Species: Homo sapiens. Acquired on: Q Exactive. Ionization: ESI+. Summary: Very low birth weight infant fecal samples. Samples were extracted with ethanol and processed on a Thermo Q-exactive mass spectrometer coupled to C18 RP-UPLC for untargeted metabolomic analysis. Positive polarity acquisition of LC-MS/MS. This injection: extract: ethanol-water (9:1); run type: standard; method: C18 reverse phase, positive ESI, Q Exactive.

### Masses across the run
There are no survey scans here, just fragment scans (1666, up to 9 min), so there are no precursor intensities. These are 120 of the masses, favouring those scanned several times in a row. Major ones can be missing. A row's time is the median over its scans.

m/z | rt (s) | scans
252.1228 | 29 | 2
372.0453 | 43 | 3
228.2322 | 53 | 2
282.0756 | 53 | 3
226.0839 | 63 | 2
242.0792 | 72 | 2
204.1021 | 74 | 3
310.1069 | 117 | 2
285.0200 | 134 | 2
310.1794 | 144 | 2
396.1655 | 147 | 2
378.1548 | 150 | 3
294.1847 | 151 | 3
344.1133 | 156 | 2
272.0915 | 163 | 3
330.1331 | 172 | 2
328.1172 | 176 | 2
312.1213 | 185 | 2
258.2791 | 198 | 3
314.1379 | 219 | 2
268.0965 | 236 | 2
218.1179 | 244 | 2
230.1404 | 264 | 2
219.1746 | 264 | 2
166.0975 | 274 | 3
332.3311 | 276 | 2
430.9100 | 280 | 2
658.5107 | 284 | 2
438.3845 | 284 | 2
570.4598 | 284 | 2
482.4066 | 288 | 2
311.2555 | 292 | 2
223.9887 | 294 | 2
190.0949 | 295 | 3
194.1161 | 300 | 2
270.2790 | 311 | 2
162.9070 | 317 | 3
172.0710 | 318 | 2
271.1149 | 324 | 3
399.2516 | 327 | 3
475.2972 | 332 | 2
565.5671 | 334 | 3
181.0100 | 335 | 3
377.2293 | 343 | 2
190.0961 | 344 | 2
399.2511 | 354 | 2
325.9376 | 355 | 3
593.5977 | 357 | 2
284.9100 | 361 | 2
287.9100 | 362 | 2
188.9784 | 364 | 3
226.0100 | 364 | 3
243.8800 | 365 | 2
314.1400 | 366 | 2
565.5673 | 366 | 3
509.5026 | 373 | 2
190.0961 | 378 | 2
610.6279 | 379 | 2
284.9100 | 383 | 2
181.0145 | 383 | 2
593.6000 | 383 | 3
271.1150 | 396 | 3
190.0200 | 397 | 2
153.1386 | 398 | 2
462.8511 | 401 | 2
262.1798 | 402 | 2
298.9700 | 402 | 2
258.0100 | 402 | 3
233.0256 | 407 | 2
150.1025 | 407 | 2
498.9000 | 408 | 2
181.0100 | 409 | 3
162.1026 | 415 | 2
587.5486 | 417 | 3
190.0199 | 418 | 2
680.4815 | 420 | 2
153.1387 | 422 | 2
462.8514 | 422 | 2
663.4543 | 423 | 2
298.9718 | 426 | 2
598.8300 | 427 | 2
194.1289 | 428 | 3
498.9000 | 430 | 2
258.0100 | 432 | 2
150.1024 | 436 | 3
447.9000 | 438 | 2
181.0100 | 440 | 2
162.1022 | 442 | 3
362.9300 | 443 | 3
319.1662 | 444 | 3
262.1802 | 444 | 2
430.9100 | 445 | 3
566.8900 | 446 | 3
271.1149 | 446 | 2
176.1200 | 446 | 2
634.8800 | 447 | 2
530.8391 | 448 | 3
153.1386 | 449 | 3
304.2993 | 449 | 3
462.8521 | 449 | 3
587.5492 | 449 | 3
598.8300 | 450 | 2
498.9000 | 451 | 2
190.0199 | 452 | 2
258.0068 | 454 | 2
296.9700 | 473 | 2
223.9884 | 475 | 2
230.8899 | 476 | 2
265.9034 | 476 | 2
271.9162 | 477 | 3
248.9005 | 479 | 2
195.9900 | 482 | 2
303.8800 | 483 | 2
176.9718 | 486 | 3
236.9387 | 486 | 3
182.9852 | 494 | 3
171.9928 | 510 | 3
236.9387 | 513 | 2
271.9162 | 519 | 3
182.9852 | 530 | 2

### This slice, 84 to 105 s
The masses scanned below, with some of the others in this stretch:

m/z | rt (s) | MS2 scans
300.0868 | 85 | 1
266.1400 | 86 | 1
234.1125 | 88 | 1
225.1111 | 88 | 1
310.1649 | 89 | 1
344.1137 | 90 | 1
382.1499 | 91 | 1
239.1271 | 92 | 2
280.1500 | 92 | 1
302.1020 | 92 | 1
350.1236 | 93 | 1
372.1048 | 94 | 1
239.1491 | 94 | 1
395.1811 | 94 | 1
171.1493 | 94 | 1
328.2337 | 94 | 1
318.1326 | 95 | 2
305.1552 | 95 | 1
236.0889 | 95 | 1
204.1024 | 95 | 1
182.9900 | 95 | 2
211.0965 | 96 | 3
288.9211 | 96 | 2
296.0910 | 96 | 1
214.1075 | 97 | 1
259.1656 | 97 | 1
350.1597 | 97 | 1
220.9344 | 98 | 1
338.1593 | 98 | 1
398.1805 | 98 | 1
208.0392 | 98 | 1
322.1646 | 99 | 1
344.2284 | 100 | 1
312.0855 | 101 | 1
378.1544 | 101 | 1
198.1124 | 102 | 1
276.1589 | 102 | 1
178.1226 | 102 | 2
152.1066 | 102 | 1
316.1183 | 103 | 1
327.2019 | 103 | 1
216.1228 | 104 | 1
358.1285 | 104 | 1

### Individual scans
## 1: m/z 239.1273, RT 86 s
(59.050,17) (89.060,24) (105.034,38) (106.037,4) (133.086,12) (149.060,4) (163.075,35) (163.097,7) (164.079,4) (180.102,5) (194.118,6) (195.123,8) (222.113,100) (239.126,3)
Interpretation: Ion formula probably C13H19O4+.
Peak assignments:
  59.050 C3H7O+
  89.060 C4H9O2+
  105.034 C7H5O+
  133.086 C6H13O3+
  149.060 C9H9O2+
  163.075 C10H11O2+
  163.097 C7H15O4+
  239.126 C13H19O4+ (precursor)
Chance of each structure for C13H18O4 [M+H]+:
  2-(2-ethoxyethoxy)ethyl benzoate, CCOCCOCCOC(=O)c1ccccc1, p=14%
  none of these, p=86%

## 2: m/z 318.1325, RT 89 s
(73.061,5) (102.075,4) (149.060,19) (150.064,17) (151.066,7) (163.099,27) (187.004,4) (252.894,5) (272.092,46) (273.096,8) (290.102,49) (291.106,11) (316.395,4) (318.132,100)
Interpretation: Likely formula C17H19NO5 ([M+H]+, ion C17H20NO5+). A better scan would help confirm this.
Peak assignments:
  149.060 C9H9O2+
  272.092 C15H14NO4+
  290.102 C15H16NO5+
  318.132 C17H20NO5+ (precursor)

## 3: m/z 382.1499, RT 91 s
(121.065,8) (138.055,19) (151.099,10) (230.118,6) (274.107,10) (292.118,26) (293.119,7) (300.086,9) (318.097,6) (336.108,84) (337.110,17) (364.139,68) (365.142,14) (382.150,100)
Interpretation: Likely formula C18H23NO8 ([M+H]+, ion C18H24NO8+).
Peak assignments:
  121.065 C8H9O+
  138.055 C7H8NO2+
  230.118 C14H16NO2+
  274.107 C15H16NO4+
  292.118 C15H18NO5+
  300.086 C16H14NO5+
  318.097 C16H16NO6+
  336.108 C16H18NO7+
  364.139 C18H22NO7+
  382.150 C18H24NO8+ (precursor)

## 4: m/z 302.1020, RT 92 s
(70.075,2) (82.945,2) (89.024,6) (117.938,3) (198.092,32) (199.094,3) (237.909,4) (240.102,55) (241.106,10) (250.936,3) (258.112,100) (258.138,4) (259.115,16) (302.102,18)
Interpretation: Precursor loses CO2 to 258.112. Small ions: 89.024 C3H5O3+.

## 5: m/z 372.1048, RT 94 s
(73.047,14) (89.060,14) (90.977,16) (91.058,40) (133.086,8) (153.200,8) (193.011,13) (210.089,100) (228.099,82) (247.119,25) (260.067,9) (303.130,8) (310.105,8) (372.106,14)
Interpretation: Likely formula C17H19NO7 ([M+Na]+, ion C17H19NNaO7+). This ion alone may not settle the call.
Peak assignments:
  89.060 C4H9O2+
  133.086 C6H13O3+
  193.011 C7H6NaO5+
  210.089 C12H13NNaO+
  228.099 C12H15NNaO2+
  310.105 C16H17NNaO4+
  372.106 C17H19NNaO7+ (precursor)

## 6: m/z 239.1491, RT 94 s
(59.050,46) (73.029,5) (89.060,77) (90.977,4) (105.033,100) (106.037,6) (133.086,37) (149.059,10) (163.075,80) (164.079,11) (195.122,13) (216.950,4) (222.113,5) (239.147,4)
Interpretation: Tentatively pentaethylene glycol, OCCOCCOCCOCCOCCO or a related isomer (C10H22O6, [M+H]+). Class: Organooxygen compounds.
Peak assignments:
  59.050 C3H7O+
  73.029 C3H5O2+
  89.060 C4H9O2+
  105.033 C7H5O+
  133.086 C6H13O3+
  195.122 C8H19O5+
  239.147 C10H23O6+ (precursor)
Chance of each structure for C10H22O6 [M+H]+:
  pentaethylene glycol, OCCOCCOCCOCCOCCO, p=27%
  none of these, p=73%

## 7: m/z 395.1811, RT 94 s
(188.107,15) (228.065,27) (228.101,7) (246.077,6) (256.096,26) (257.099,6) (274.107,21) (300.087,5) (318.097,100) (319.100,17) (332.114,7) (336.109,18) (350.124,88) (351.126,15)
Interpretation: Precursor loses C2H7N to 350.124, C3H9N to 336.109.

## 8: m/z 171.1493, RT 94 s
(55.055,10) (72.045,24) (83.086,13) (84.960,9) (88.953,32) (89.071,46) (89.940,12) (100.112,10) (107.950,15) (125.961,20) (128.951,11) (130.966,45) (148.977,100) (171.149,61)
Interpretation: Ion formula probably C9H19N2O+. Much of the strong signal is not assigned to this ion.

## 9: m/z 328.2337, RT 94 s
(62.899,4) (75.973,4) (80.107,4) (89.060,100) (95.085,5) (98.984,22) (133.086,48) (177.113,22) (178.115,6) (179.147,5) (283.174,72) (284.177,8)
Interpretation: [M+NH4]+ of C14H30O7; best candidate, uncertain: CCOCCOCCOCCOCCOCCOCCO. Class: Organooxygen compounds.
Peak assignments:
  89.060 C4H9O2+
  95.085 C7H11+
  133.086 C6H13O3+
  177.113 C8H17O4+
  283.174 C12H27O7+
Chance of each structure for C14H30O7 [M+NH4]+:
  CCOCCOCCOCCOCCOCCOCCO, p=61%
  none of these, p=39%

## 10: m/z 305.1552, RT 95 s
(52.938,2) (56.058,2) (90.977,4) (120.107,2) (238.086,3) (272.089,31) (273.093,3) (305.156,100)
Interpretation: Ion formula probably C12H26NaO7+. This ion alone may not settle the call.

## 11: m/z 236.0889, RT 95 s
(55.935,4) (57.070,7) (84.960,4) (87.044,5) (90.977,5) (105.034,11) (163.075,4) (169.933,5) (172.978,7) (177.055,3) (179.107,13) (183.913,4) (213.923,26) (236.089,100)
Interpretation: The ion is C10H15NNaO4+. This ion alone may not settle the call.

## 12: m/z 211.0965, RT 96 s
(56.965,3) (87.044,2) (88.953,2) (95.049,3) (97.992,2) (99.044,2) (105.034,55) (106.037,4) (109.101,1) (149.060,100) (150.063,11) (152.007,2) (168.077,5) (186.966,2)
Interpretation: Tentatively 2-(2-Hydroxyethoxy)ethyl benzoate, O=C(OCCOCCO)c1ccccc1 or a related isomer (C11H14O4, [M+H]+). Class: Benzene and substituted derivatives.
Peak assignments:
  105.034 C7H5O+
  149.060 C9H9O2+
Chance of each structure for C11H14O4 [M+H]+:
  2-(2-Hydroxyethoxy)ethyl benzoate, O=C(OCCOCCO)c1ccccc1, p=44%
  none of these, p=56%

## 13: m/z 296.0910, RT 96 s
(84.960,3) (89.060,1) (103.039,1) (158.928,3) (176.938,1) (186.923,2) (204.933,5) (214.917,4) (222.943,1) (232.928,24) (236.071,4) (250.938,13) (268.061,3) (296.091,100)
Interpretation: Reads as inorganic or metal-containing ion.

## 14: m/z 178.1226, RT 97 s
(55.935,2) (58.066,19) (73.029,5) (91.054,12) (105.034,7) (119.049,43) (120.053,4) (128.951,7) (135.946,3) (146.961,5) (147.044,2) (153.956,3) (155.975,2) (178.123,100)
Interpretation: Likely formula C11H16NO ([M]+, ion C11H16NO+).
Peak assignments:
  58.066 C3H8N+
  91.054 C7H7+
  105.034 C7H5O+
  119.049 C8H7O+
  178.123 C11H16NO+ (precursor)
Chance of each structure for C11H16NO [M]+:
  trimethyl(phenacyl)azanium, C[N+](C)(C)CC(=O)c1ccccc1, p=53%
  none of these, p=47%

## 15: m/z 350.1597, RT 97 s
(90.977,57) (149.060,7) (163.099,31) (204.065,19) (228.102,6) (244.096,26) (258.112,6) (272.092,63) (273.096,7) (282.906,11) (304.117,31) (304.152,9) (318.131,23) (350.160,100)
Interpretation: Likely formula C18H23NO6 ([M+H]+, ion C18H24NO6+).
Peak assignments:
  149.060 C9H9O2+
  204.065 C11H10NO3+
  228.102 C14H14NO2+
  244.096 C14H14NO3+
  258.112 C15H16NO3+
  272.092 C15H14NO4+
  304.117 C16H18NO5+
  304.152 C17H22NO4+
  318.131 C17H20NO5+
  350.160 C18H24NO6+ (precursor)
Chance of each structure for C18H23NO6 [M+H]+:
  CCOC(=O)C1(C#N)C(c2ccccc2)C(OC)(OC)C1(OC)OC, p=29%
  none of these, p=71%

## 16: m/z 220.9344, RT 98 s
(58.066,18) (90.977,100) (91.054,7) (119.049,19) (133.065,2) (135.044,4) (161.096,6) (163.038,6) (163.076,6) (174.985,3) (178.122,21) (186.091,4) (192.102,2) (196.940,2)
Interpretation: No confident match or formula.

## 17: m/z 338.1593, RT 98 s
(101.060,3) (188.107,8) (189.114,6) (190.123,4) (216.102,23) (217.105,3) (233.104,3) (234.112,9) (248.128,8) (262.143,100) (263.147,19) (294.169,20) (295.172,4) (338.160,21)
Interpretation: Ion formula probably C17H24NO6+.
Peak assignments:
  188.107 C12H14NO+
  216.102 C13H14NO2+
  234.112 C13H16NO3+
  248.128 C14H18NO3+
  262.143 C15H20NO3+
  294.169 C16H24NO4+
  338.160 C17H24NO6+ (precursor)

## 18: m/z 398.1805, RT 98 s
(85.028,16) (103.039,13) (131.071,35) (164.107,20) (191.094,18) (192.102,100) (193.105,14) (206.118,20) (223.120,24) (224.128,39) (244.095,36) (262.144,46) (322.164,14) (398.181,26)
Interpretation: Ion formula probably C19H28NO8+. A better scan would help confirm this.
Peak assignments:
  85.028 C4H5O2+
  103.039 C4H7O3+
  131.071 C6H11O3+
  164.107 C10H14NO+
  192.102 C11H14NO2+
  206.118 C12H16NO2+
  224.128 C12H18NO3+
  262.144 C15H20NO3+
  322.164 C17H24NO5+
  398.181 C19H28NO8+ (precursor)

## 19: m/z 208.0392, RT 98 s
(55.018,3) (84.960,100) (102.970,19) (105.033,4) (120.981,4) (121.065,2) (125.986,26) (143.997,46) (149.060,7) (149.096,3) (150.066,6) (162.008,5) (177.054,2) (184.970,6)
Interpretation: Probably not a sample metabolite as such: calcium adduct ion, CaC7H10N3O2+.

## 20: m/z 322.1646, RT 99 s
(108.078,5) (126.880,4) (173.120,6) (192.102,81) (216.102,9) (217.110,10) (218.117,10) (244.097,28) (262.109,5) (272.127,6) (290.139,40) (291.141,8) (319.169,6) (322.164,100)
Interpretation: Ion formula probably C17H24NO5+.
Peak assignments:
  192.102 C11H14NO2+
  216.102 C13H14NO2+
  218.117 C13H16NO2+
  244.097 C14H14NO3+
  262.109 C14H16NO4+
  272.127 C16H18NO3+
  290.139 C16H20NO4+
  322.164 C17H24NO5+ (precursor)

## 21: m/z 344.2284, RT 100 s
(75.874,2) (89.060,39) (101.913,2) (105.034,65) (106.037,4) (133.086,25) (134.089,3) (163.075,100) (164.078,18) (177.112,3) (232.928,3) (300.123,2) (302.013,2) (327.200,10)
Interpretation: Likely heptaethylene glycol, OCCOCCOCCOCCOCCOCCOCCO (C14H30O8, [M+NH4]+). Class: Organooxygen compounds.
Peak assignments:
  89.060 C4H9O2+ (piece *CCOCCO)
  105.034 C7H5O+
  133.086 C6H13O3+ (piece *CCOCCOCCO)
  163.075 C10H11O2+
  327.200 C14H31O8+
Chance of each structure for C14H30O8 [M+NH4]+:
  heptaethylene glycol, OCCOCCOCCOCCOCCOCCOCCO, p=89%
  none of these, p=11%

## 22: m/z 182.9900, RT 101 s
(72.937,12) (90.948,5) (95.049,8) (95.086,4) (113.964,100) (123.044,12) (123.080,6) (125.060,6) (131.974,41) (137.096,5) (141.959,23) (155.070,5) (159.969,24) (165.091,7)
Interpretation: Reads as inorganic or metal-containing ion. A better scan would help confirm this.

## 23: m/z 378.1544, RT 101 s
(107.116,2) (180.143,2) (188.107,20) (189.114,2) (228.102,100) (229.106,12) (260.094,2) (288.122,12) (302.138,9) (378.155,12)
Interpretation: Ion formula probably C19H24NO7+. This ion alone may not settle the call.
Peak assignments:
  188.107 C12H14NO+
  228.102 C14H14NO2+
  288.122 C16H18NO4+
  302.138 C17H20NO4+
  378.155 C19H24NO7+ (precursor)

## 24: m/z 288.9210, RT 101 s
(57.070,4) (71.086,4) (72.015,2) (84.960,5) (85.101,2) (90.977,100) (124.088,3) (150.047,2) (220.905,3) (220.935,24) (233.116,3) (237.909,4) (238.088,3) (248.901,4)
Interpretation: Reads as inorganic or metal-containing ion.

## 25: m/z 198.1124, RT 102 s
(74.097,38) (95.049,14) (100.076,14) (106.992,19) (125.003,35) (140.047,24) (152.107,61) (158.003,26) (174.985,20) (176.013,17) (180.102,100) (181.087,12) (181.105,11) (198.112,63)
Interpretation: Likely formula C10H15NO3 ([M+H]+, ion C10H16NO3+).
Peak assignments:
  74.097 C4H12N+
  95.049 C6H7O+
  100.076 C5H10NO+
  152.107 C9H14NO+
  180.102 C10H14NO2+
  181.087 C10H13O3+
  198.112 C10H16NO3+ (precursor)

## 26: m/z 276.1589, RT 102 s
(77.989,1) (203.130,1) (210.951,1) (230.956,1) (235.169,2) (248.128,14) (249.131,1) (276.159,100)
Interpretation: Ion formula probably C16H22NO3+.
Peak assignments:
  248.128 C14H18NO3+
  276.159 C16H22NO3+ (precursor)

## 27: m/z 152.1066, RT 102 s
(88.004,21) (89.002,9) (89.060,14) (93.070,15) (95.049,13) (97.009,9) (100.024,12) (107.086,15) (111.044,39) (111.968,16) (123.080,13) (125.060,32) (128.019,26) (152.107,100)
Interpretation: Ion formula probably C9H14NO+.

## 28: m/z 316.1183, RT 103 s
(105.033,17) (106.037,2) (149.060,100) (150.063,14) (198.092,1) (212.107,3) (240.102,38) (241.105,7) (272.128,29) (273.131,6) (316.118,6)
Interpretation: Likely formula C17H17NO5 ([M+H]+, ion C17H18NO5+).
Peak assignments:
  105.033 C7H5O+
  149.060 C9H9O2+
  240.102 C15H14NO2+
  272.128 C16H18NO3+
  316.118 C17H18NO5+ (precursor)

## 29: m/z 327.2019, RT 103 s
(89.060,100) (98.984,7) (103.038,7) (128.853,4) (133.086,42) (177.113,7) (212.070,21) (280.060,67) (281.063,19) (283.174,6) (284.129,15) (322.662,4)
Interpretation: Appears at about the same time as scan 21, and together they fit one molecule, C14H30O8, as [M+NH4]+ there and [M+H]+ here. Best structure, with high confidence: heptaethylene glycol, OCCOCCOCCOCCOCCOCCOCCO (C14H30O8, [M+H]+). Class: Organooxygen compounds.
Peak assignments:
  89.060 C4H9O2+ (piece *CCOCCO)
  103.038 C4H7O3+
  133.086 C6H13O3+ (piece *CCOCCOCCO)
  177.113 C8H17O4+ (piece *CCOCCOCCOCCO)
  283.174 C12H27O7+
Chance of each structure for C14H30O8 [M+H]+:
  heptaethylene glycol, OCCOCCOCCOCCOCCOCCOCCO, p=91%
  none of these, p=9%

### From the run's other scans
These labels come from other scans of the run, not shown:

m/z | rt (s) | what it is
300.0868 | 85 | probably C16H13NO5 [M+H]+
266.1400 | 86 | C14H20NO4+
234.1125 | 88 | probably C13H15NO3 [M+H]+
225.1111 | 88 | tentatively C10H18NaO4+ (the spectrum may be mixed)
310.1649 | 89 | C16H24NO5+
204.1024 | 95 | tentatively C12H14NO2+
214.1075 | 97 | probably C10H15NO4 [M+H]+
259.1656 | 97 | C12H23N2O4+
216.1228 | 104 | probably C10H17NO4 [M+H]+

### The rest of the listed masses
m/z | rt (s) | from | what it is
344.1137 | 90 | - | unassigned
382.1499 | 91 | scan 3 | probably C18H23NO8 [M+H]+
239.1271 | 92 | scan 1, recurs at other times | tentatively C13H19O4+ (perhaps background, or a peak's tail)
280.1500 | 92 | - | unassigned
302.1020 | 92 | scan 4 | unassigned
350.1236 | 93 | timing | probably [M+H]+ of the molecule that gives 372.1048 (C17H19NO7)
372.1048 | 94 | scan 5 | probably C17H19NO7 [M+Na]+
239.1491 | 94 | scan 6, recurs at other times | tentatively pentaethylene glycol or an isomer, C10H22O6 [M+H]+, usually a lab contaminant (perhaps background, or a peak's tail)
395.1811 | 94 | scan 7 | unassigned
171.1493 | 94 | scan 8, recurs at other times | tentatively C9H19N2O+ (the spectrum may be mixed) (perhaps background, or a peak's tail)
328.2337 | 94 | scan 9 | tentatively CCOCCOCCOCCOCCOCCOCCO, C14H30O7 [M+NH4]+, usually a lab contaminant
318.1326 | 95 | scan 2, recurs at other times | probably C17H19NO5 [M+H]+ (perhaps background, or a peak's tail)
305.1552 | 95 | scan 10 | tentatively C12H26NaO7+
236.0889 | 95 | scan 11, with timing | probably [M+Na]+ of the molecule that gives 214.1075 (C10H15NO4)
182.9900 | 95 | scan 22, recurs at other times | probably an inorganic or metal-containing ion (perhaps background, or a peak's tail)
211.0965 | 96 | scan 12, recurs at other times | tentatively 2-(2-Hydroxyethoxy)ethyl benzoate or an isomer, C11H14O4 [M+H]+, usually a lab contaminant (perhaps background, or a peak's tail)
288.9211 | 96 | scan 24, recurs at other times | probably an inorganic or metal-containing ion (perhaps background, or a peak's tail)
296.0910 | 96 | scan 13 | probably an inorganic or metal-containing ion
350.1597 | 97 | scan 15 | probably C18H23NO6 [M+H]+
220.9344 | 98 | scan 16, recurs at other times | unassigned (perhaps background, or a peak's tail)
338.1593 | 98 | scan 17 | tentatively C17H24NO6+
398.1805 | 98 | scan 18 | tentatively C19H28NO8+
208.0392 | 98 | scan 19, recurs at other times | probably a calcium adduct ion (perhaps background, or a peak's tail)
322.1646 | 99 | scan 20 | tentatively C17H24NO5+
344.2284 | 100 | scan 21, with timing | probably [M+NH4]+ of the molecule that gives 327.2019 (heptaethylene glycol), usually a lab contaminant
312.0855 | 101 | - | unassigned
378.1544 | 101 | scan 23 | tentatively C19H24NO7+
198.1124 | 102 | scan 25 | probably C10H15NO3 [M+H]+
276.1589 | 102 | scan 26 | tentatively C16H22NO3+
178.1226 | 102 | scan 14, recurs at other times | probably C11H16NO [M]+ (perhaps background, or a peak's tail)
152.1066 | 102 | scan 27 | tentatively C9H14NO+
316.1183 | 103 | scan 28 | probably C17H17NO5 [M+H]+
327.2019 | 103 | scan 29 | heptaethylene glycol, C14H30O8 [M+H]+, usually a lab contaminant
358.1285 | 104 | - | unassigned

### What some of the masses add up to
- At 94 s, 2 masses probably come from one molecule, C17H19NO7: 372.1048 [M+Na]+ and 350.1236 [M+H]+.
- At 97 s, 2 masses probably come from one molecule, C10H15NO4: 214.1075 [M+H]+ and 236.0889 [M+Na]+.
- At 103 s, 2 masses probably come from one molecule, heptaethylene glycol (C14H30O8), usually a lab contaminant: 327.2019 [M+H]+ and 344.2284 [M+NH4]+.